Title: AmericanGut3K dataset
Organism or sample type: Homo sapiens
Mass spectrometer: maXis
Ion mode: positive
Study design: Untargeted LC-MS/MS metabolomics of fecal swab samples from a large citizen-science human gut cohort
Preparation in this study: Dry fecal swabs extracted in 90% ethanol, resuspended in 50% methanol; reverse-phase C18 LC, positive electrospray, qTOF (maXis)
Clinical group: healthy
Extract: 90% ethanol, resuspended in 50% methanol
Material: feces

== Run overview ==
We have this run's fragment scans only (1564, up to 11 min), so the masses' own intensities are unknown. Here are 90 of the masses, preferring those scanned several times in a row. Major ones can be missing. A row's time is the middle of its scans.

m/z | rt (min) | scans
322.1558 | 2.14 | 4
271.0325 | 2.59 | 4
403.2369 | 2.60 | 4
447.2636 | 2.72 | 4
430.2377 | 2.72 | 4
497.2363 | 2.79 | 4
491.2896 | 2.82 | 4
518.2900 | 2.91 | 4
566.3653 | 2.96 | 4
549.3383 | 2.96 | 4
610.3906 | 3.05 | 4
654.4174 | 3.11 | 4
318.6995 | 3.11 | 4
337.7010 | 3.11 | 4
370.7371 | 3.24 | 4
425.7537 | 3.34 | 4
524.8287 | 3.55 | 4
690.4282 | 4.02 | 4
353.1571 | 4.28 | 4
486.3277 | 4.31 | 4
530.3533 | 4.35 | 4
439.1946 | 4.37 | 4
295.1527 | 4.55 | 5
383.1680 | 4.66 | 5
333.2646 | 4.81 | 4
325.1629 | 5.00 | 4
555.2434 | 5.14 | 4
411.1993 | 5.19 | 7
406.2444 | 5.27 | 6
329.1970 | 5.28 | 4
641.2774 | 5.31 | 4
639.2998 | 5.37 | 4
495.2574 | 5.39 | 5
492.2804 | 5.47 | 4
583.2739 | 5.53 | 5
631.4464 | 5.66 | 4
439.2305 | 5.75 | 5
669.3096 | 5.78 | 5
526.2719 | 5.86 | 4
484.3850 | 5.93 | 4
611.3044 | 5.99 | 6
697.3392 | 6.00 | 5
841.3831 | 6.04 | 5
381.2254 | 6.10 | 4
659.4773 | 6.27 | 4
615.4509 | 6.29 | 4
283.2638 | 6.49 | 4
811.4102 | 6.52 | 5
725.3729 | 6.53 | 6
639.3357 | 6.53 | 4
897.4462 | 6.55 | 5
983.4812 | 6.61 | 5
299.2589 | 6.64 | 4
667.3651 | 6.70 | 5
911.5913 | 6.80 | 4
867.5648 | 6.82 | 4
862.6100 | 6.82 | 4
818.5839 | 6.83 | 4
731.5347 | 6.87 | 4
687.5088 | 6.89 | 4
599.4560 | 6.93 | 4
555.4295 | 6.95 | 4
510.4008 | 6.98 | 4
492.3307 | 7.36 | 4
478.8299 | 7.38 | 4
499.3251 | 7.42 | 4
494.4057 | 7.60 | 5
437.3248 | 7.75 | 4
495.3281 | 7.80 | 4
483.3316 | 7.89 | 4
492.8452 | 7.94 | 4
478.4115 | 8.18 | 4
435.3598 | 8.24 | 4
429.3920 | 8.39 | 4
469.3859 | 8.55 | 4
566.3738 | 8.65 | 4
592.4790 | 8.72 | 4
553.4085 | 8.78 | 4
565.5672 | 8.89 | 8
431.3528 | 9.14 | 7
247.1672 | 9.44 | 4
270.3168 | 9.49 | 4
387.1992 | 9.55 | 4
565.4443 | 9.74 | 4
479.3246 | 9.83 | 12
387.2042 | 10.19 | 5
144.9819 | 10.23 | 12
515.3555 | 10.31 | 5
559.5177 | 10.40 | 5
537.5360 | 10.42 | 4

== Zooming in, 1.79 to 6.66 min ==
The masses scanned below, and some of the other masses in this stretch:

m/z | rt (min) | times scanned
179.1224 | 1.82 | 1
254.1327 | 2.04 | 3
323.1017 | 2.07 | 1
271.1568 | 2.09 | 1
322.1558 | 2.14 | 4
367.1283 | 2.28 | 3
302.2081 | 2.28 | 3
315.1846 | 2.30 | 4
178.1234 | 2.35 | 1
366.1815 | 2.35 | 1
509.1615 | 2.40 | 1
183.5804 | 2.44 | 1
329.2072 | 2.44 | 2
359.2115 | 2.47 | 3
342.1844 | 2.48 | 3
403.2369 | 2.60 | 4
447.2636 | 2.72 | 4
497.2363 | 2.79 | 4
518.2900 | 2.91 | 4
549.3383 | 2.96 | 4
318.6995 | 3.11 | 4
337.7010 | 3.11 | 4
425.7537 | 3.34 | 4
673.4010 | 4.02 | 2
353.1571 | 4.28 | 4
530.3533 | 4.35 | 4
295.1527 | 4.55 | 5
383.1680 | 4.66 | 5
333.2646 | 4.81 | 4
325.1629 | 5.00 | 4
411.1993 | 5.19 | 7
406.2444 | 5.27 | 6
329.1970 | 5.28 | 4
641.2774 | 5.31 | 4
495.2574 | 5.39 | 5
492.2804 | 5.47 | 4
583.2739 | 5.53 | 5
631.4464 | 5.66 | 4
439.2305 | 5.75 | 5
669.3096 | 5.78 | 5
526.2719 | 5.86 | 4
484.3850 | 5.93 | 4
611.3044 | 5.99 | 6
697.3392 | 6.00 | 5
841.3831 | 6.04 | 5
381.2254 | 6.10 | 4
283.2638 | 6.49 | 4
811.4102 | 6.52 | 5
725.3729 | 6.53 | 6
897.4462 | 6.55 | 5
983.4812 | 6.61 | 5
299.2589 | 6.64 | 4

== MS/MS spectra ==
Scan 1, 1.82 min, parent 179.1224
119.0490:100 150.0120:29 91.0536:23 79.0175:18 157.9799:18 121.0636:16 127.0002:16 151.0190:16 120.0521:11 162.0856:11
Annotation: Ion formula probably C9H17NNaO+. What was isolated is the M+1 isotope of that ion.

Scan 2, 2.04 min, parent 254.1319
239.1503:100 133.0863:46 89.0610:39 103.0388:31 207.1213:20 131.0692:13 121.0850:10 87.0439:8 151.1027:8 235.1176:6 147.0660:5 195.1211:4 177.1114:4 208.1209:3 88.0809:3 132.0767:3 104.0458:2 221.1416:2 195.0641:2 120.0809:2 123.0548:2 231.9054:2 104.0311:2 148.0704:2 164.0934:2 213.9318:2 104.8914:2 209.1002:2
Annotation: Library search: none. No confident formula. Low-mass fragments fit 121.0850 C5H13O3+.

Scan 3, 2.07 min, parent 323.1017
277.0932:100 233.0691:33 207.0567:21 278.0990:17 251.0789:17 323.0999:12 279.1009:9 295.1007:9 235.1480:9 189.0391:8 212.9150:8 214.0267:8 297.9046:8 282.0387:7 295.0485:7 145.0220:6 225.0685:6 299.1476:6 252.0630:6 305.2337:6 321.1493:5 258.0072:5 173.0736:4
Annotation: Ion formula probably C18H15N2O4+. A better scan would help confirm this.

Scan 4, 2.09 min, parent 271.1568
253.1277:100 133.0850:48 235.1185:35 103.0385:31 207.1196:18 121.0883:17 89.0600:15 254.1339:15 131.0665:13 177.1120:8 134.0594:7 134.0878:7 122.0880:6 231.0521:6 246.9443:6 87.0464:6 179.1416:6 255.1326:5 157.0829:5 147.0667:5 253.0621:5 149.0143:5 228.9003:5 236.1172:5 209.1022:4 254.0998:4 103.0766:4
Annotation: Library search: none. No confident formula.

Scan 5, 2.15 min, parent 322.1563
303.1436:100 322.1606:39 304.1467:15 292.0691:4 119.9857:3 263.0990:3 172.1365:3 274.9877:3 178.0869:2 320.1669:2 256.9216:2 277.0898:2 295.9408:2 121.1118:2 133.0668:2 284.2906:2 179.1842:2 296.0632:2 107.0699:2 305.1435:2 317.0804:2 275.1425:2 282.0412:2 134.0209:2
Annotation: Ion formula probably C19H20N3O2+. A better scan would help confirm this.

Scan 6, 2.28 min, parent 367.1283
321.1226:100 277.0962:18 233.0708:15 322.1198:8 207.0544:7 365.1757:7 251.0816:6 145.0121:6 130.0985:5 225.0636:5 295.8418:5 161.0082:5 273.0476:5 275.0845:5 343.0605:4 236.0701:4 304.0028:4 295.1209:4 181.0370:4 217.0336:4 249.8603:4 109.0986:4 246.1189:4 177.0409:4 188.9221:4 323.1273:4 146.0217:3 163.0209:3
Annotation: Likely formula C20H18N2O5 ([M+H]+, ion C20H19N2O5+).
Peak assignments:
- 321.1226 C19H17N2O3+ (loss of CH2O2)
- 277.0962 C17H13N2O2+ (loss of C3H6O3)
- 251.0816 C15H11N2O2+
- 236.0701 C15H10NO2+
- 233.0708 C15H9N2O+
- 207.0544 C13H7N2O+
- 145.0121 C5H5O5+

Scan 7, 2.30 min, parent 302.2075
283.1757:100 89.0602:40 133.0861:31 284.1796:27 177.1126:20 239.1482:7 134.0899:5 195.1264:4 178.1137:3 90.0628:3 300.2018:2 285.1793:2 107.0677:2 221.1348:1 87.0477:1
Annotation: Probably not a sample metabolite as such: magnesium adduct ion, MgC16H31O2Na+.

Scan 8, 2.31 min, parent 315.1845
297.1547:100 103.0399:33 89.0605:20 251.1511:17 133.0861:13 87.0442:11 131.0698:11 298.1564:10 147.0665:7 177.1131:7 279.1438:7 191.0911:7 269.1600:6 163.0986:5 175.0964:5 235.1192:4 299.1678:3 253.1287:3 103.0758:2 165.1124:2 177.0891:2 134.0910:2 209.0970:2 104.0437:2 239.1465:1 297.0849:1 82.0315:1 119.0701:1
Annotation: Probably not a sample metabolite as such: magnesium adduct ion, MgC15H31O3S+.

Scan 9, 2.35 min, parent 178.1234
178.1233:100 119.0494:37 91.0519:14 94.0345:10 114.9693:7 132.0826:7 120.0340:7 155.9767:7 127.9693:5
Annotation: Ion formula C11H16NO+; adduct and structure open. A better scan would help confirm this.

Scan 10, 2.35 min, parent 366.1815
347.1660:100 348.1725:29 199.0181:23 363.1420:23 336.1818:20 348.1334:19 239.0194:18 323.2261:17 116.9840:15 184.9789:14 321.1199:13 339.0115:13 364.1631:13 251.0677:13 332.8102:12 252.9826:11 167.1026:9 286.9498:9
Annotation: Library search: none. Candidate ion formulas, none certain: C19H29NO4P+, score 0.12.

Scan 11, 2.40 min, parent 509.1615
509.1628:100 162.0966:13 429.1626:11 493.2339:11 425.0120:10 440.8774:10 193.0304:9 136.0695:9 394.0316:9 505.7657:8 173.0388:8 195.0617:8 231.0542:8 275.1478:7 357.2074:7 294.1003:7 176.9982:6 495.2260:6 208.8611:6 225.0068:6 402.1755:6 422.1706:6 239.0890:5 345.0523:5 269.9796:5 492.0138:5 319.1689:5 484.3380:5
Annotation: Ion formula probably C22H30NaO12+. A better scan would help confirm this.

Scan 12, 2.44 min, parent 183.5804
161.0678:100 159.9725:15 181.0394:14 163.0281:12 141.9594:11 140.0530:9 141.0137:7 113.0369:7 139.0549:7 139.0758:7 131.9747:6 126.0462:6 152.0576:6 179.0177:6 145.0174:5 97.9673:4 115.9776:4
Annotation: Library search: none. No confident formula.

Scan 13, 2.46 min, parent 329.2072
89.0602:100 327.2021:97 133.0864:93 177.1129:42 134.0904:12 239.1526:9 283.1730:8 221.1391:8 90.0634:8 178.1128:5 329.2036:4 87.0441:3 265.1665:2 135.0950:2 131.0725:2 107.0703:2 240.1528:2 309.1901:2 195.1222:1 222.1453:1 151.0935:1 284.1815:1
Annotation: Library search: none. No confident formula. Low-mass fragments fit 89.0602 C4H9O2+. Possible markers: 89.0602 (polyethylene glycol unit).

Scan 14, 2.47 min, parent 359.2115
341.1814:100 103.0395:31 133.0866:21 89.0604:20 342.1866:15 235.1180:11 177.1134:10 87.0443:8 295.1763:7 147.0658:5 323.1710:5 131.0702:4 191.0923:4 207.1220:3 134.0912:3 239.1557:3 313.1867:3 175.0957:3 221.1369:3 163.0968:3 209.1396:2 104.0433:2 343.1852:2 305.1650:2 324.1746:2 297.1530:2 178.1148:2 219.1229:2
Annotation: Probably not a sample metabolite as such: magnesium adduct ion, MgC17H35O4S+.

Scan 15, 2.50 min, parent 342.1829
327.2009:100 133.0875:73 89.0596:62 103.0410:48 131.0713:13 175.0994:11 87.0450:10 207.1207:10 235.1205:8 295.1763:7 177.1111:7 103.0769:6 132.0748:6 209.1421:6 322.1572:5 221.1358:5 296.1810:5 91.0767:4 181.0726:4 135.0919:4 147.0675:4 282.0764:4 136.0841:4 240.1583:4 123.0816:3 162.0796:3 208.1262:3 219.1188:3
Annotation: Probably not a sample metabolite as such: magnesium adduct ion, MgC18H28N3S+.

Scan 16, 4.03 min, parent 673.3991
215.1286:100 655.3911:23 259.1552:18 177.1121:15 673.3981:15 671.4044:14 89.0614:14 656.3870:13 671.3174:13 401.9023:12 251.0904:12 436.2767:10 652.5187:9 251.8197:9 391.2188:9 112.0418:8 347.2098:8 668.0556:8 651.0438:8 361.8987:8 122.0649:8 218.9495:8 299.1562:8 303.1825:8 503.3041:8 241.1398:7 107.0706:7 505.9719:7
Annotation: Ion formula probably C31H61O15+. A better scan would help confirm this.
Structure candidates for C31H60O15 [M+H]+, most likely first:
- 0.09 C#CCOCCOCCOCCOCCOCCOCCOCCOCCOCCOCCOCCOCCOCCOCCO
- 0.03 CC=C(C)C(=O)OCCOCCOCCOCCOCCOCCOCCOCCOCCOCCOCCOCCOCCO
- 0.03 CC(C)(C)OC(=O)CCOCCOCCOCCOCCOCCOCCOCCOCCOCCOCCOCCOCC=O
- 0.85 something else
Peak assignments:
- 673.3981 C31H61O15+ (precursor)
- 655.3911 C31H59O14+ (loss of H2O)
- 503.3041 C22H47O12+
- 251.0904 C13H15O5+
- 215.1286 C11H19O4+
- 177.1121 C8H17O4+
- 107.0706 C4H11O3+

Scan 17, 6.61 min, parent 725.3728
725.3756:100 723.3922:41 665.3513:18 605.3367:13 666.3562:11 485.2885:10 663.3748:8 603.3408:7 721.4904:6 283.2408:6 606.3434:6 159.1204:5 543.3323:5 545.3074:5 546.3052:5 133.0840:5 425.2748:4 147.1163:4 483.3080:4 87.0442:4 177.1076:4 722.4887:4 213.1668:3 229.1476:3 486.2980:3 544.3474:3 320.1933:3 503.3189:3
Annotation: Ion formula probably C35H58NaO14+. A better scan would help confirm this.

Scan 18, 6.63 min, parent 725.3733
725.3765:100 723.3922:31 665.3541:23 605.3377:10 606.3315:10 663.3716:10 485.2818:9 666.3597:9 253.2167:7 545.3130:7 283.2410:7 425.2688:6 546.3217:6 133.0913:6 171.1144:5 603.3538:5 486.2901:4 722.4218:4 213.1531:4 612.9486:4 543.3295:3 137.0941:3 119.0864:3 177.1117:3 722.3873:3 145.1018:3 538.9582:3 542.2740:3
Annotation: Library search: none. No confident formula. Losses from the precursor: C2H4O2 to 665.3541. Low-mass fragments fit 145.1018 C11H13+.

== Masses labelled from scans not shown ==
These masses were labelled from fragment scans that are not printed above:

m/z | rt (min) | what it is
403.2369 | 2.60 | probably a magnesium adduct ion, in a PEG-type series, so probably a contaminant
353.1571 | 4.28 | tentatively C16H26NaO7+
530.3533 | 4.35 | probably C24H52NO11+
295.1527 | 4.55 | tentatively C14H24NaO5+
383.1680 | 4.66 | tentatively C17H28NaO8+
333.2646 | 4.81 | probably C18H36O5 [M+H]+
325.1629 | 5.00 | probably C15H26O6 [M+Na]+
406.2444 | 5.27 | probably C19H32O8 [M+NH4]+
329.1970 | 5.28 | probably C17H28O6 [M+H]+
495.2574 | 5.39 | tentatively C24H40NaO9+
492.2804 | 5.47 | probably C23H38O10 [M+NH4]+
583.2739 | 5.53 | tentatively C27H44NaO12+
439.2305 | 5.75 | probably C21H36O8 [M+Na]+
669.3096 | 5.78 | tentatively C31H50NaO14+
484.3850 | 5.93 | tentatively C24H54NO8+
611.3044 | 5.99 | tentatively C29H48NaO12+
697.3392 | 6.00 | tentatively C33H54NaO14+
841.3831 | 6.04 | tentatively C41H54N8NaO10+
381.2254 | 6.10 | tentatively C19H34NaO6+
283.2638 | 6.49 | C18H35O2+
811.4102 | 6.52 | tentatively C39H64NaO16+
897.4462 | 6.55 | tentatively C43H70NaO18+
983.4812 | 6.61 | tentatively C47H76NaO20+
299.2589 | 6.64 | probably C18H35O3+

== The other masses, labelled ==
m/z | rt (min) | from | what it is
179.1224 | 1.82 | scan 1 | perhaps an isotope peak of C9H17NNaO+
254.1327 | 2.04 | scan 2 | unknown
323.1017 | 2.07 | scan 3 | tentatively C18H15N2O4+
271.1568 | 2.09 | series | probably an ethoxylated polymer, in a series 44.026 Da apart in neutral mass
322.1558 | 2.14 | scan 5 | tentatively C19H20N3O2+
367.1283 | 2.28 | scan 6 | probably C20H18N2O5 [M+H]+
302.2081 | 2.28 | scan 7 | probably a magnesium adduct ion
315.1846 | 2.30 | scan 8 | probably a magnesium adduct ion, in a PEG-type series, so probably a contaminant
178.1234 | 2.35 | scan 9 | probably C11H16NO+
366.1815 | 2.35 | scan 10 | unknown
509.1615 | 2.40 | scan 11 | tentatively C22H30NaO12+
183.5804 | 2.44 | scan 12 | unknown
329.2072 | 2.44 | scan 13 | unknown
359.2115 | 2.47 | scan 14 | probably a magnesium adduct ion, in a PEG-type series, so probably a contaminant
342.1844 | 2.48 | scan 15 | probably a magnesium adduct ion, in a PEG-type series, so probably a contaminant
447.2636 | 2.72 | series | probably an ethoxylated polymer, in a series 44.026 Da apart in neutral mass
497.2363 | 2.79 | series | probably an ethoxylated polymer, in a series 44.026 Da apart in neutral mass
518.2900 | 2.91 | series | probably an ethoxylated polymer, in a series 44.026 Da apart in neutral mass
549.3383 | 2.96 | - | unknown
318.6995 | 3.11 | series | probably an ethoxylated polymer, in a series 44.026 Da apart in neutral mass
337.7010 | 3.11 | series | probably an ethoxylated polymer, in a series 44.026 Da apart in neutral mass
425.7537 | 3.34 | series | probably an ethoxylated polymer, in a series 44.026 Da apart in neutral mass
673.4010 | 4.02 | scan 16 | tentatively C31H61O15+
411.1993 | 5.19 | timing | probably [M+Na]+ of the molecule that gives 406.2444 (C19H32O8)
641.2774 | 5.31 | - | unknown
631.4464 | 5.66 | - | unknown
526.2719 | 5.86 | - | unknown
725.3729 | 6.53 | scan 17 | tentatively C35H58NaO14+

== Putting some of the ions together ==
- At 5.27 min, 2 masses probably come from one molecule, C19H32O8: 406.2444 [M+NH4]+ and 411.1993 [M+Na]+.